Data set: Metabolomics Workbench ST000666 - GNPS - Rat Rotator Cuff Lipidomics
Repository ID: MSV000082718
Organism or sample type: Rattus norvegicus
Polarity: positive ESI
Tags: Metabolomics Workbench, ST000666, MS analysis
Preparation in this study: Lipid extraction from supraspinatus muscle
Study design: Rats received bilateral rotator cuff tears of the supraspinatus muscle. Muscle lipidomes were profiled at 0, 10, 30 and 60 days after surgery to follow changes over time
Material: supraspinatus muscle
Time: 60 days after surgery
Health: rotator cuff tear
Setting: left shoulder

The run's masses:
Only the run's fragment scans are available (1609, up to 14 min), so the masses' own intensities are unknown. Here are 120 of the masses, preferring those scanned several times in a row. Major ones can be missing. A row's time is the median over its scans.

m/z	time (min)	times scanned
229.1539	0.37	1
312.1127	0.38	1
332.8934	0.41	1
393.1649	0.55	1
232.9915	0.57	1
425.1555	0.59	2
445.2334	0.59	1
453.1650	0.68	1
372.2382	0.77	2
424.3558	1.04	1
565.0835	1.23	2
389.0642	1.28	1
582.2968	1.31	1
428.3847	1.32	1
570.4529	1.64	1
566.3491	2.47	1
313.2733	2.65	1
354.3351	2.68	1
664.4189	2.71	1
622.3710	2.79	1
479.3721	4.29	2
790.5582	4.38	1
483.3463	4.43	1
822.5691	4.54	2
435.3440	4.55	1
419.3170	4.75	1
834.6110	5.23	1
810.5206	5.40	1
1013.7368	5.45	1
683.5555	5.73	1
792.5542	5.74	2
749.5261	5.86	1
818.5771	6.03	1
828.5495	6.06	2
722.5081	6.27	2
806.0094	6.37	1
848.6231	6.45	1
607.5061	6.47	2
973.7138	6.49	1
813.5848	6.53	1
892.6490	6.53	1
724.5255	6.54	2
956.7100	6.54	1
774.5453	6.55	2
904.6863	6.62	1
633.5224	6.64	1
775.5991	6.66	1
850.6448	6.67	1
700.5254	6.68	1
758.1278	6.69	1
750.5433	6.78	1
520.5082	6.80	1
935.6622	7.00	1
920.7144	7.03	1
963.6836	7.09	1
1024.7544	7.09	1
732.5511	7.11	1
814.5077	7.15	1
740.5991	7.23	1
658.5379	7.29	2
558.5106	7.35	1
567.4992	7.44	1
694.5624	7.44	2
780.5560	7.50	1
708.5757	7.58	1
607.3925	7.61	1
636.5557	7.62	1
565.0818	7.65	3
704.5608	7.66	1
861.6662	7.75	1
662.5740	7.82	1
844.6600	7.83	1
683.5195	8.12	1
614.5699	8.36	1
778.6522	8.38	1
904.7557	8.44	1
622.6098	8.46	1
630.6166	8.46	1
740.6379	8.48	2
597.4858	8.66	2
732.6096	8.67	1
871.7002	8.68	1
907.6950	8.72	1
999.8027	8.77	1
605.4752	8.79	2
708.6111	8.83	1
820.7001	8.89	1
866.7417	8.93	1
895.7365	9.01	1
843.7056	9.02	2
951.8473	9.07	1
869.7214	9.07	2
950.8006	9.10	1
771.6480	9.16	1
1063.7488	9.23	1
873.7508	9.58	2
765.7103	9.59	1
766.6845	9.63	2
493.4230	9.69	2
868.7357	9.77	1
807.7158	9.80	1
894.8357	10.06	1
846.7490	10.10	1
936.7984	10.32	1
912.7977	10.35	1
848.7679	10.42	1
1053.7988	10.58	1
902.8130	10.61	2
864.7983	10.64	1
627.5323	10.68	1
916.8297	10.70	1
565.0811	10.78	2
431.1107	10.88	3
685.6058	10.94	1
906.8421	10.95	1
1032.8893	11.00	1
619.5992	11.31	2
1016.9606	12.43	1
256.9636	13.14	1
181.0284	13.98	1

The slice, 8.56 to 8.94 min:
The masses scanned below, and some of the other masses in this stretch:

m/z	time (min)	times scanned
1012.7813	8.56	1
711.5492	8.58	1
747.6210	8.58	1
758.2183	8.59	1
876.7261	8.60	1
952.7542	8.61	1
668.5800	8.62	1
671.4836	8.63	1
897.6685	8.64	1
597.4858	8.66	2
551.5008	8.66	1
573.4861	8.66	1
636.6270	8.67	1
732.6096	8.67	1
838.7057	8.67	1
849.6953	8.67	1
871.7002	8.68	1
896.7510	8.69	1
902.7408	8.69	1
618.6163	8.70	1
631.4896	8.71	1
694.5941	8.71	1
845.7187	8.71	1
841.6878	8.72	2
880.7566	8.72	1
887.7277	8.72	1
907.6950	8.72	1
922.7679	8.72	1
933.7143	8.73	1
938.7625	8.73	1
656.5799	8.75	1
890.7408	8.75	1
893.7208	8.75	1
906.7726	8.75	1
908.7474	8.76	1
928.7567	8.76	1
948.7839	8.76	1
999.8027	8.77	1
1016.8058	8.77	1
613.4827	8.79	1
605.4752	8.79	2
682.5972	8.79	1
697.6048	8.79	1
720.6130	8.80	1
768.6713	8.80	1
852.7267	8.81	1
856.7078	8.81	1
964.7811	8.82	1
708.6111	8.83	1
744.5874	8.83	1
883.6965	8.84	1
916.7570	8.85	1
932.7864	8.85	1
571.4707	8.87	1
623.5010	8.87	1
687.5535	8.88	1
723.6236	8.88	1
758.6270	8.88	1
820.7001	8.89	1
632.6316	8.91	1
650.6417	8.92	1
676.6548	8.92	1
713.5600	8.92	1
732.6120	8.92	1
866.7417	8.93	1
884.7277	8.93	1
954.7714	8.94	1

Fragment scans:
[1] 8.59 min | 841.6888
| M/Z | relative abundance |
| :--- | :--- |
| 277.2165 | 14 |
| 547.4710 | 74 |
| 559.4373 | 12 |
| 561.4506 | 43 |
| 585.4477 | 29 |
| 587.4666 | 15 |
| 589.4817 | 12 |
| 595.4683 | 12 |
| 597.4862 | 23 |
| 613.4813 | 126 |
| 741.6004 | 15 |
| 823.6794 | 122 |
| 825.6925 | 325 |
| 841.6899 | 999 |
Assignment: Best ion formula, uncertain: C53H93O7+. (p = 0.57).
Assigned peaks:
277.2165 = C18H29O2+
547.4710 = C35H63O4+
561.4506 = C35H61O5+
585.4477 = C37H61O5+
587.4666 = C37H63O5+
597.4862 = C39H65O4+
613.4813 = C39H65O5+
741.6004 = C47H81O6+ (loss of C6H12O)
823.6794 = C53H91O6+ (loss of H2O)
841.6899 = C53H93O7+ precursor
Structure candidates for C53H92O7 [M+H]+, most likely first:
Sitoindoside II, CCCCCCCCC=CCCCCCCCC(=O)OCC1OC(OC2CCC3(C)C(=CCC4C3CCC3(C)C(C(C)CCC(CC)C(C)C)CCC43)C2)C(O)C(O)C1O: 14%
C=C(C)C(CC)CCC(C)C1CCC2C3CC=C4CC(OC5OC(COC(=O)CCCCCCCCCCCCCCCCC)C(O)C(O)C5O)CCC4(C)C3CCC12C: 7%
CC=C(CCC(C)C1CCC2C3CC=C4CC(OC5OC(COC(=O)CCCCCCCCCCCCCCCCC)C(O)C(O)C5O)CCC4(C)C3CCC12C)C(C)C: 5%
CCCCCCCCCC=CCCCCCCCC(=O)OCC1OC(OC2CCC3(C)C(=CCC4C3CCC3(C)C(C(C)CCC(C)C(C)C)CCC43)C2)C(O)C(O)C1O: 3%
none of these: 71%

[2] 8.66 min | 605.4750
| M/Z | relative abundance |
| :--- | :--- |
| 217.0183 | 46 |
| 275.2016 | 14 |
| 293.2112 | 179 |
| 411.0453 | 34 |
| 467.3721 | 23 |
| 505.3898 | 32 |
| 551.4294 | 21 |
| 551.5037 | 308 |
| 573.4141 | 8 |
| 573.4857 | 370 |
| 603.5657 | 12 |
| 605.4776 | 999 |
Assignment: Best ion formula, uncertain: C37H65O6+.

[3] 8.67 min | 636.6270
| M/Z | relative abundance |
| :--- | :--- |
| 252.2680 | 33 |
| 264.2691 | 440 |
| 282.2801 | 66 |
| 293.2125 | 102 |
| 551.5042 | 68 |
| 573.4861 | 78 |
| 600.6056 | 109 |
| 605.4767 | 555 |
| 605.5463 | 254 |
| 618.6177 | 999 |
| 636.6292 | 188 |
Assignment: ceramide; Cer 18:1;O2/23:0; C41H81NO3; [M+H]+. Double-bond positions are not determined.
Assigned peaks:
264.2691 = C18H34N+
282.2801 = C18H36NO+
600.6056 = C41H78NO+ (loss of 2 H2O)
618.6177 = C41H80NO2+ (loss of H2O)
636.6292 = C41H82NO3+ precursor

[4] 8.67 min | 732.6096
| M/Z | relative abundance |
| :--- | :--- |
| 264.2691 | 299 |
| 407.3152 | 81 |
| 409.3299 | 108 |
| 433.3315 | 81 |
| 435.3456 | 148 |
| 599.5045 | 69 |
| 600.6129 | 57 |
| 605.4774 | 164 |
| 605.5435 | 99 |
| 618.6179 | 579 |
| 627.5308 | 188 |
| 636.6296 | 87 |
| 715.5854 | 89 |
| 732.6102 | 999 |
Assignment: Best ion formula, uncertain: C45H82NO6+. A better scan would help confirm this. (p = 0.63).
Assigned peaks:
264.2691 = C18H34N+
407.3152 = C25H43O4+
409.3299 = C25H45O4+
433.3315 = C27H45O4+
435.3456 = C27H47O4+
599.5045 = C39H67O4+ (loss of C6H15NO2)
600.6129 = C41H78NO+ (loss of C4H4O5)
605.4774 = C37H65O6+ (loss of C8H17N)
618.6179 = C41H80NO2+ (loss of C4H2O4)
627.5308 = C41H71O4+ (loss of C4H11NO2)
715.5854 = C45H79O6+ (loss of NH3)
732.6102 = C45H82NO6+ precursor

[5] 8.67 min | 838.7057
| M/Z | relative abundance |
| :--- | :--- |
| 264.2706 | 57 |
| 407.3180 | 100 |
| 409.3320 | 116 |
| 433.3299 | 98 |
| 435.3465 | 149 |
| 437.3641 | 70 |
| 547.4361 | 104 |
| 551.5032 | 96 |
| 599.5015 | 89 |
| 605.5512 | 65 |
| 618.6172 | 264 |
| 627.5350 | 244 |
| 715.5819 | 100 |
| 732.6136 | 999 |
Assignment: Best ion formula, uncertain: C50H96NO8+. A better scan would help confirm this.

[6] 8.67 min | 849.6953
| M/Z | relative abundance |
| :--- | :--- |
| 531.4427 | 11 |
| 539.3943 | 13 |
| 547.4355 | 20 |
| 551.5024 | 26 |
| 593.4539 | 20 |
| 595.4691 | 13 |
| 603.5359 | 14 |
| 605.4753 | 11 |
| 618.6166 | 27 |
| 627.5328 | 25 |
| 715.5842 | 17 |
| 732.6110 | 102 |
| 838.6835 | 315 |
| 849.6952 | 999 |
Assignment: Best ion formula, uncertain: C55H93O6+.

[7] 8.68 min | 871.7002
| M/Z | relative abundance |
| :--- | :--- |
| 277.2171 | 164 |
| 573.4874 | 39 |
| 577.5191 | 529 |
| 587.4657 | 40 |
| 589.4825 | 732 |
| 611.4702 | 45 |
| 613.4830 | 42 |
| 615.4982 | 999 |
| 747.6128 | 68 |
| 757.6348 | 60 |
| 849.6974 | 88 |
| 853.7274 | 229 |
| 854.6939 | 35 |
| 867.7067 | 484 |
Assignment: Best ion formula, uncertain: C50H97NO8P+. What was isolated is the M+1 isotope of that ion. (p = 0.50)

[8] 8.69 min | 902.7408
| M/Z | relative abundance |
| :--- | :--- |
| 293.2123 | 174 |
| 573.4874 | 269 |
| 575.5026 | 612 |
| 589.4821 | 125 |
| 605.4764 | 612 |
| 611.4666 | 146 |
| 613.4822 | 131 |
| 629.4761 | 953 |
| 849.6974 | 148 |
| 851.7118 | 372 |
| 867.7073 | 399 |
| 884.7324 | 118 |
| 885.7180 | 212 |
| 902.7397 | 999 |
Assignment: Best ion formula, uncertain: C55H100NO8+.
Assigned peaks:
293.2123 = C18H29O3+
573.4874 = C37H65O4+
575.5026 = C37H67O4+
589.4821 = C37H65O5+
605.4764 = C37H65O6+
613.4822 = C39H65O5+
629.4761 = C39H65O6+
849.6974 = C55H93O6+ (loss of 2 H2O + NH3)
867.7073 = C55H95O7+ (loss of H2O + NH3)
884.7324 = C55H98NO7+ (loss of H2O)
885.7180 = C55H97O8+ (loss of NH3)
902.7397 = C55H100NO8+ precursor

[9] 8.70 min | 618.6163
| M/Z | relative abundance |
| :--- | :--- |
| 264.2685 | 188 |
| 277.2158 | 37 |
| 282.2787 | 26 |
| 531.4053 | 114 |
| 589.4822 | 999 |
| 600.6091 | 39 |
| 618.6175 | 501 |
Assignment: Appears at about the same time as scan 3, and the two masses fit one molecule, C41H81NO3, as [M+H]+ there and [M+H-H2O]+ here. So this ion is probably C41H80NO2+.

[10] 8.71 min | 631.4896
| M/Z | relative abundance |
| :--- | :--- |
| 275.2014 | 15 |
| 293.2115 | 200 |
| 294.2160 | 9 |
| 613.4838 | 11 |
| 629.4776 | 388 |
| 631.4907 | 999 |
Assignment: Best ion formula, uncertain: C39H67O6+.

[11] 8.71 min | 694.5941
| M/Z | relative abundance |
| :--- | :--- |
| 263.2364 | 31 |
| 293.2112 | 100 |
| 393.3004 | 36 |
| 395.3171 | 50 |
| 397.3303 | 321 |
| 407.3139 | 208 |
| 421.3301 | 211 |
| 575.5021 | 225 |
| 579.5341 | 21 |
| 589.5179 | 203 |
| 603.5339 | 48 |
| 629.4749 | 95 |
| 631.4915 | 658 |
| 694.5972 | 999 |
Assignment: The ion is C42H80NO6+. (p = 0.97). Likely class: Glycerolipids.
Assigned peaks:
263.2364 = C18H31O+
293.2112 = C18H29O3+
393.3004 = C24H41O4+
395.3171 = C24H43O4+
397.3303 = C24H45O4+
407.3139 = C25H43O4+
421.3301 = C26H45O4+
575.5021 = C37H67O4+ (loss of C5H13NO2)
589.5179 = C38H69O4+ (loss of C4H11NO2)
603.5339 = C39H71O4+ (loss of C3H9NO2)
694.5972 = C42H80NO6+ precursor

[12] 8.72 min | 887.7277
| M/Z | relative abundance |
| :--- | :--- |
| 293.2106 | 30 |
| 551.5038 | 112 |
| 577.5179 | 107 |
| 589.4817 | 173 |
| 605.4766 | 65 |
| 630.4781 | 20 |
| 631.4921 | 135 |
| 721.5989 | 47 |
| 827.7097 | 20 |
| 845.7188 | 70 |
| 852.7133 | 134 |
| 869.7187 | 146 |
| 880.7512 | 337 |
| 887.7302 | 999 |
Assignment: Losses from the precursor: H2O to 869.7187, C2H2O to 845.7188. No confident formula. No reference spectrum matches.

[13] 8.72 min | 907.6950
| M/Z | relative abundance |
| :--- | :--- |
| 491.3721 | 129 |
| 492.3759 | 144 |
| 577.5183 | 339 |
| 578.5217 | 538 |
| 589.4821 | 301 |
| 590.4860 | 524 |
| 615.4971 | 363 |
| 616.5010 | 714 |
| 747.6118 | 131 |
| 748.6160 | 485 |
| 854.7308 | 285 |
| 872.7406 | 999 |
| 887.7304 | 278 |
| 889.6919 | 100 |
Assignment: The ion is C55H96NaO8+. This ion alone may not settle the call. (p = 0.97).
Assigned peaks:
889.6919 = C55H94NaO7+ (loss of H2O)

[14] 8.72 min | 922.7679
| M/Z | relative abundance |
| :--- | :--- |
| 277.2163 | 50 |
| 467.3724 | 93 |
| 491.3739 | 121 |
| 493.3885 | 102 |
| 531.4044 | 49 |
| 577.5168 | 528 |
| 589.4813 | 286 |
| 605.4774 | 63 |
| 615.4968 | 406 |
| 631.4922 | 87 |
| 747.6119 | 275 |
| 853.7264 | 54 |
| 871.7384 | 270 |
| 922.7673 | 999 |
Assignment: Best ion formula, uncertain: C55H104NO9+.
Assigned peaks:
277.2163 = C18H29O2+
467.3724 = C28H51O5+
491.3739 = C30H51O5+
493.3885 = C30H53O5+
577.5168 = C37H69O4+
589.4813 = C37H65O5+
605.4774 = C37H65O6+
747.6119 = C46H83O7+ (loss of C9H21NO2)
922.7673 = C55H104NO9+ precursor

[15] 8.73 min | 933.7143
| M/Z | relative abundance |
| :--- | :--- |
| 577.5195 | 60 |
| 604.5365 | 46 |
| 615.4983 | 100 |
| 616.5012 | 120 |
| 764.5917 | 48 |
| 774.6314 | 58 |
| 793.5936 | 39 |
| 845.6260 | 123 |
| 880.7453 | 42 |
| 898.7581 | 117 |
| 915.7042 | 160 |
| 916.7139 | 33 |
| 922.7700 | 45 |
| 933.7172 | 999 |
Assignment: Best ion formula, uncertain: C57H98NaO8+.
Assigned peaks:
845.6260 = C52H86NaO7+ (loss of C5H12O)
915.7042 = C57H96NaO7+ (loss of H2O)
933.7172 = C57H98NaO8+ precursor

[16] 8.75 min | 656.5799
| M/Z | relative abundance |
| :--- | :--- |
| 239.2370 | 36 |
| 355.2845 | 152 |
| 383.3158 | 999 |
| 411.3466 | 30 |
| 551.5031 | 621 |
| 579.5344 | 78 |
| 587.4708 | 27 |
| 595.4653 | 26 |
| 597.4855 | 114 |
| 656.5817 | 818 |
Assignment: Likely formula C39H74O6 ([M+NH4]+, ion C39H78NO6+). (p = 0.99). Likely class: Glycerolipids.
Assigned peaks:
355.2845 = C21H39O4+
383.3158 = C23H43O4+
551.5031 = C35H67O4+ (loss of C4H11NO2)
579.5344 = C37H71O4+ (loss of C2H7NO2)
656.5817 = C39H78NO6+ precursor

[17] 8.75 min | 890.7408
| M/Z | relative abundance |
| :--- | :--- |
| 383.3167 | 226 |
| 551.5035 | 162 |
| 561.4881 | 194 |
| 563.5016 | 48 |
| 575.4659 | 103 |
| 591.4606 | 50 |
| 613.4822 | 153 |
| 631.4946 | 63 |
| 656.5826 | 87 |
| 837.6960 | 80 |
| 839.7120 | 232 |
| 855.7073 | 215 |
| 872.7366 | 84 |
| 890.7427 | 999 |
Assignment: Best ion formula, uncertain: C54H100NO8+. (p = 0.77).
Assigned peaks:
383.3167 = C23H43O4+
551.5035 = C35H67O4+
561.4881 = C36H65O4+
563.5016 = C36H67O4+
575.4659 = C36H63O5+
591.4606 = C36H63O6+
631.4946 = C39H67O6+
656.5826 = C39H78NO6+
837.6960 = C54H93O6+ (loss of 2 H2O + NH3)
855.7073 = C54H95O7+ (loss of H2O + NH3)
872.7366 = C54H98NO7+ (loss of H2O)
890.7427 = C54H100NO8+ precursor

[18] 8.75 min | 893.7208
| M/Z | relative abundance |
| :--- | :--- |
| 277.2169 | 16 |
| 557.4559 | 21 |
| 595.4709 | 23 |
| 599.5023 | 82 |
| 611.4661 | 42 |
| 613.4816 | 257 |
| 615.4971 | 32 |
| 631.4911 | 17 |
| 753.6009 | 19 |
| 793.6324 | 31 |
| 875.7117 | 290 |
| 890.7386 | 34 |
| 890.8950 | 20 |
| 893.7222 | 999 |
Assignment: Best ion formula, uncertain: C57H97O7+.
Assigned peaks:
277.2169 = C18H29O2+
557.4559 = C36H61O4+
595.4709 = C39H63O4+
599.5023 = C39H67O4+
611.4661 = C39H63O5+
613.4816 = C39H65O5+
615.4971 = C39H67O5+
631.4911 = C39H67O6+
753.6009 = C48H81O6+ (loss of C9H16O)
793.6324 = C51H85O6+ (loss of C6H12O)
875.7117 = C57H95O6+ (loss of H2O)
893.7222 = C57H97O7+ precursor

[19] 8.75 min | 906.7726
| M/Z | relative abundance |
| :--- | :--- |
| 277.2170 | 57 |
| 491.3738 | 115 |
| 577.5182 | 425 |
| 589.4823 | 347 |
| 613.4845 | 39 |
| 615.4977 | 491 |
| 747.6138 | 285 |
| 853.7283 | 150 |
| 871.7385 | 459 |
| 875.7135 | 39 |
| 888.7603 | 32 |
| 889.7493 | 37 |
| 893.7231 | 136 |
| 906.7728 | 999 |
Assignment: The ion is C55H104NO8+. (p = 0.99). Likely class: Glycerolipids.
Assigned peaks:
277.2170 = C18H29O2+
491.3738 = C30H51O5+
577.5182 = C37H69O4+
589.4823 = C37H65O5+
747.6138 = C46H83O7+ (loss of C9H21NO)
853.7283 = C55H97O6+ (loss of 2 H2O + NH3)
871.7385 = C55H99O7+ (loss of H2O + NH3)
888.7603 = C55H102NO7+ (loss of H2O)
889.7493 = C55H101O8+ (loss of NH3)
906.7728 = C55H104NO8+ precursor

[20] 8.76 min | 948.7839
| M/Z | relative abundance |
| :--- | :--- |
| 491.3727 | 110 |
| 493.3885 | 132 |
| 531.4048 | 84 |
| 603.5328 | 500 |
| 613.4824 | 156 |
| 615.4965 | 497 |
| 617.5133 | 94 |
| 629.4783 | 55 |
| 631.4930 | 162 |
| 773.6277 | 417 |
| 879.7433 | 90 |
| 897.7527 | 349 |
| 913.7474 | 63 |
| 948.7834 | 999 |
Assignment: Best ion formula, uncertain: C57H106NO9+.
Assigned peaks:
491.3727 = C30H51O5+
493.3885 = C30H53O5+
531.4048 = C33H55O5+
603.5328 = C39H71O4+
615.4965 = C39H67O5+
617.5133 = C39H69O5+
631.4930 = C39H67O6+
773.6277 = C48H85O7+ (loss of C9H21NO2)
913.7474 = C57H101O8+ (loss of H2O + NH3)
948.7834 = C57H106NO9+ precursor

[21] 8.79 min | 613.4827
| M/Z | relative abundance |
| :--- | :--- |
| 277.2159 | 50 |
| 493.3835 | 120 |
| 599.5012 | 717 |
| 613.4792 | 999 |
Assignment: Best ion formula, uncertain: C39H65O5+. This ion alone may not settle the call.

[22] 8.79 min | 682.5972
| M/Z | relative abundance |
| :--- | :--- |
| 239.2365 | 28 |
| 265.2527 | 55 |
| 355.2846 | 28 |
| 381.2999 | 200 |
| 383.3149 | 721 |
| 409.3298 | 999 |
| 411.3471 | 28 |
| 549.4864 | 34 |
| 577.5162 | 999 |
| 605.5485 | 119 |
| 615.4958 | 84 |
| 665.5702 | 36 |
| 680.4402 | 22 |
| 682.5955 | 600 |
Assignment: triacylglycerol; TG 38:1; C41H76O6; [M+NH4]+. Only the total of carbons and double bonds is known.
Assigned peaks:
265.2527 = C18H33O+
381.2999 = C23H41O4+
383.3149 = C23H43O4+
409.3298 = C25H45O4+
577.5162 = C37H69O4+ (loss of C4H11NO2)
605.5485 = C39H73O4+ (loss of C2H7NO2)
682.5955 = C41H80NO6+ precursor

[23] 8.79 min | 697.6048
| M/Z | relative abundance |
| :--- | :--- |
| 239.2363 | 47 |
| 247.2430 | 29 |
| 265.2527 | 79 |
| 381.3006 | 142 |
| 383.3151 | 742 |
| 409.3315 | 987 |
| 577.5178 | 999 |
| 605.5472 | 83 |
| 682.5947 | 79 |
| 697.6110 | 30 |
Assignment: The ion is C41H81N2O6+. This ion alone may not settle the call. (p = 0.93).
Assigned peaks:
239.2363 = C16H31O+
265.2527 = C18H33O+
381.3006 = C23H41O4+
383.3151 = C23H43O4+
409.3315 = C25H45O4+
697.6110 = C41H81N2O6+ precursor

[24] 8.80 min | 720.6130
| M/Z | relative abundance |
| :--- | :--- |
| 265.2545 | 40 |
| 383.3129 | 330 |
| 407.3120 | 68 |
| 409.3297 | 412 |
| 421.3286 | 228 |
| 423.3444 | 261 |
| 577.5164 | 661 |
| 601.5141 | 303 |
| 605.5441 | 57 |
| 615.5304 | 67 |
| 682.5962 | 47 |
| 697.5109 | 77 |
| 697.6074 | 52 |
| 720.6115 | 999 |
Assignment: Best ion formula, uncertain: C44H82NO6+.
Assigned peaks:
265.2545 = C18H33O+
383.3129 = C23H43O4+
409.3297 = C25H45O4+
421.3286 = C26H45O4+
423.3444 = C26H47O4+
577.5164 = C37H69O4+ (loss of C7H13NO2)
615.5304 = C40H71O4+ (loss of C4H11NO2)
682.5962 = C41H80NO6+ (loss of C3H2)
720.6115 = C44H82NO6+ precursor

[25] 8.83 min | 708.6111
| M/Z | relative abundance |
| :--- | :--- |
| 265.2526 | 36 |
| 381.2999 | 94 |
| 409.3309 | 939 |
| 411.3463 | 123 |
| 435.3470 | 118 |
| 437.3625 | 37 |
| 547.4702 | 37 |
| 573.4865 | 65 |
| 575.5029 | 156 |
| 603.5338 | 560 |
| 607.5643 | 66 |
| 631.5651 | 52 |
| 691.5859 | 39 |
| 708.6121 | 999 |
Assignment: Likely formula C43H78O6 ([M+NH4]+, ion C43H82NO6+). (p = 0.97). Likely class: Glycerolipids.
Assigned peaks:
381.2999 = C23H41O4+
409.3309 = C25H45O4+
411.3463 = C25H47O4+
435.3470 = C27H47O4+
575.5029 = C37H67O4+ (loss of C6H15NO2)
603.5338 = C39H71O4+ (loss of C4H11NO2)
607.5643 = C39H75O4+ (loss of C4H7NO2)
631.5651 = C41H75O4+ (loss of C2H7NO2)
691.5859 = C43H79O6+ (loss of NH3)
708.6121 = C43H82NO6+ precursor

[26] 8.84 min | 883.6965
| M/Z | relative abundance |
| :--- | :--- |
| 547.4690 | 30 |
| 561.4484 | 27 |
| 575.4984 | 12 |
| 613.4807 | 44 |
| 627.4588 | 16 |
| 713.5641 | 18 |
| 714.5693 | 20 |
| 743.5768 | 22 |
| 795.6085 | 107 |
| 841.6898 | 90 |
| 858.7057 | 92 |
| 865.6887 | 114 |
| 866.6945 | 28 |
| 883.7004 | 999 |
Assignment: Losses from the precursor: H2O to 865.6887, C2H2O to 841.6898. No confident formula. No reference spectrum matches.

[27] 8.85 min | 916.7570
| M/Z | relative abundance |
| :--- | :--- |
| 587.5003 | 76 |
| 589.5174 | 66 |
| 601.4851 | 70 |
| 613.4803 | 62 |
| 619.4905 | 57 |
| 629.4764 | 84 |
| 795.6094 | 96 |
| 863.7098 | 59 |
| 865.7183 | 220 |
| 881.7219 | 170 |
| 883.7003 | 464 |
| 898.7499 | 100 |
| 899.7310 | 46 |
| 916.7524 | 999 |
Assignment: Best ion formula, uncertain: C56H102NO8+. (p = 0.88).
Assigned peaks:
587.5003 = C38H67O4+
589.5174 = C38H69O4+
601.4851 = C38H65O5+
613.4803 = C39H65O5+
619.4905 = C38H67O6+
629.4764 = C39H65O6+
863.7098 = C56H95O6+ (loss of 2 H2O + NH3)
881.7219 = C56H97O7+ (loss of H2O + NH3)
898.7499 = C56H100NO7+ (loss of H2O)
899.7310 = C56H99O8+ (loss of NH3)
916.7524 = C56H102NO8+ precursor

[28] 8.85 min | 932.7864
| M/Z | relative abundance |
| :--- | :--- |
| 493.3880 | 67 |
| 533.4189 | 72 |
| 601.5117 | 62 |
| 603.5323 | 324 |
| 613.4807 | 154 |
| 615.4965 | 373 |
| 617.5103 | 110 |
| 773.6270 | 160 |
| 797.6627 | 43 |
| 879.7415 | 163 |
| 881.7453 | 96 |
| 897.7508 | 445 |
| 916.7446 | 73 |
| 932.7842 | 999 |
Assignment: The ion is C57H106NO8+. (p = 0.99).
Assigned peaks:
493.3880 = C30H53O5+
533.4189 = C33H57O5+
603.5323 = C39H71O4+
615.4965 = C39H67O5+
617.5103 = C39H69O5+
773.6270 = C48H85O7+ (loss of C9H21NO)
879.7415 = C57H99O6+ (loss of 2 H2O + NH3)
897.7508 = C57H101O7+ (loss of H2O + NH3)
932.7842 = C57H106NO8+ precursor

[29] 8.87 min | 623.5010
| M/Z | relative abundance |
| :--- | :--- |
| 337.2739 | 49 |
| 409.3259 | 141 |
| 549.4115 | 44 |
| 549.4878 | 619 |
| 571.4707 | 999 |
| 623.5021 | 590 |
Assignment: Best ion formula, uncertain: C41H67O4+.
Assigned peaks:
337.2739 = C21H37O3+
571.4707 = C37H63O4+ (loss of C4H4)
623.5021 = C41H67O4+ precursor

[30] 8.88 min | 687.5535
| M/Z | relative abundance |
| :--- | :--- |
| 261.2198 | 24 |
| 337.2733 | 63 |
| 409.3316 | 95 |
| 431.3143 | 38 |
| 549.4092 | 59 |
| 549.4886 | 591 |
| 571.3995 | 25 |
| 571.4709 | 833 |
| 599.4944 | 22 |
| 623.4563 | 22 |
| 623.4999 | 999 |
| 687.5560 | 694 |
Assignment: Likely formula C41H76O6 ([M+Na]+, ion C41H76NaO6+). (p = 0.82). Likely class: Glycerolipids. A better scan would help confirm this.
Assigned peaks:
549.4092 = C31H58NaO6+ (loss of C10H18)
571.4709 = C35H64NaO4+ (loss of C6H12O2)
687.5560 = C41H76NaO6+ precursor

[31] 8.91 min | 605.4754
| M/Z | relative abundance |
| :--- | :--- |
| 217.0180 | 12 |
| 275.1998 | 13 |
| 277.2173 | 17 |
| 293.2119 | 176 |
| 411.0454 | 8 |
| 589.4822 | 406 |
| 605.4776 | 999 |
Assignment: Best ion formula, uncertain: C37H65O6+. A better scan would help confirm this.

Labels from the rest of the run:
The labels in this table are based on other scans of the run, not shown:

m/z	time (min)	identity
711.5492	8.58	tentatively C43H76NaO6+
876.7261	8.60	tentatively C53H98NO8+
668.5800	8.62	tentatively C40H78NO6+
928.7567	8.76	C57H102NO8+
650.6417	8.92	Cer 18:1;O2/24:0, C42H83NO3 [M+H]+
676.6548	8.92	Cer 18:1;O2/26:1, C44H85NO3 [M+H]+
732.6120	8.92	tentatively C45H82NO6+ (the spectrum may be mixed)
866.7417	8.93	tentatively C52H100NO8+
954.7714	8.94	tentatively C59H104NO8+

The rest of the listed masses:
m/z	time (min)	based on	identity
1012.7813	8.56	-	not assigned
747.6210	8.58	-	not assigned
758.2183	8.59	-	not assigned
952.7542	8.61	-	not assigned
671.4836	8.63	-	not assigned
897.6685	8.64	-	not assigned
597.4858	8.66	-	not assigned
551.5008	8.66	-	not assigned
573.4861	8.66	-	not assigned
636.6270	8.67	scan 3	Cer 18:1;O2/23:0, C41H81NO3 [M+H]+
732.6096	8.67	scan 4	tentatively C45H82NO6+
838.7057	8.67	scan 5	tentatively C50H96NO8+
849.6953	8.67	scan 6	tentatively C55H93O6+
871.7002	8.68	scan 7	perhaps an isotope peak of C50H97NO8P+
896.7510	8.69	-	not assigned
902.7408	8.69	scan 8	tentatively C55H100NO8+
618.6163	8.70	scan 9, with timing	probably [M+H-H2O]+ of the molecule that gives 636.6270 (Cer 18:1;O2/23:0)
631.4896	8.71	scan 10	tentatively C39H67O6+
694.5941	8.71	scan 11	C42H80NO6+
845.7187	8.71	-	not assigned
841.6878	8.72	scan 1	tentatively C53H93O7+
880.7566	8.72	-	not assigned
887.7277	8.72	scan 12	not assigned
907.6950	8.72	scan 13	probably C55H96NaO8+
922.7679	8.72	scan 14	tentatively C55H104NO9+
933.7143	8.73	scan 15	tentatively C57H98NaO8+
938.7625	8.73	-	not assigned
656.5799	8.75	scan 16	probably C39H74O6 [M+NH4]+
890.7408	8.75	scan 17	tentatively C54H100NO8+
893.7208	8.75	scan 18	tentatively C57H97O7+
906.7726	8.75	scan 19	C55H104NO8+
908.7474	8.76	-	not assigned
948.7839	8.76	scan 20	tentatively C57H106NO9+
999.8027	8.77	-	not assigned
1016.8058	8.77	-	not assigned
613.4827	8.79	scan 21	tentatively C39H65O5+
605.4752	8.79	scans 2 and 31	tentatively C37H65O6+
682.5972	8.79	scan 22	TG 38:1, C41H76O6 [M+NH4]+
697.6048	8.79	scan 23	probably C41H81N2O6+
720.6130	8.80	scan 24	tentatively C44H82NO6+
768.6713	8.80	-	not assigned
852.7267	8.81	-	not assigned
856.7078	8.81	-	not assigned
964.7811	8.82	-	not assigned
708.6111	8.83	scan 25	probably C43H78O6 [M+NH4]+
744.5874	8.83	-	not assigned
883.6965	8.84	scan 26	not assigned
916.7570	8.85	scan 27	tentatively C56H102NO8+
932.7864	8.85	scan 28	C57H106NO8+
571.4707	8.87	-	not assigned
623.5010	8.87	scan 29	tentatively C41H67O4+
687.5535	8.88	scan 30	probably C41H76O6 [M+Na]+
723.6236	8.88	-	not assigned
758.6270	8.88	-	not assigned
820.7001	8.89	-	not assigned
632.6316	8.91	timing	probably [M+H-H2O]+ of the molecule that gives 650.6417 (Cer 18:1;O2/24:0)
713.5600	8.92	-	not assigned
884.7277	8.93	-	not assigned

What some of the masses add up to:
- At 8.67 min, 2 masses probably come from one molecule, Cer 18:1;O2/23:0 (C41H81NO3): 636.6270 [M+H]+ and 618.6163 [M+H-H2O]+.
- At 8.92 min, 2 masses probably come from one molecule, Cer 18:1;O2/24:0 (C42H83NO3): 650.6417 [M+H]+ and 632.6316 [M+H-H2O]+.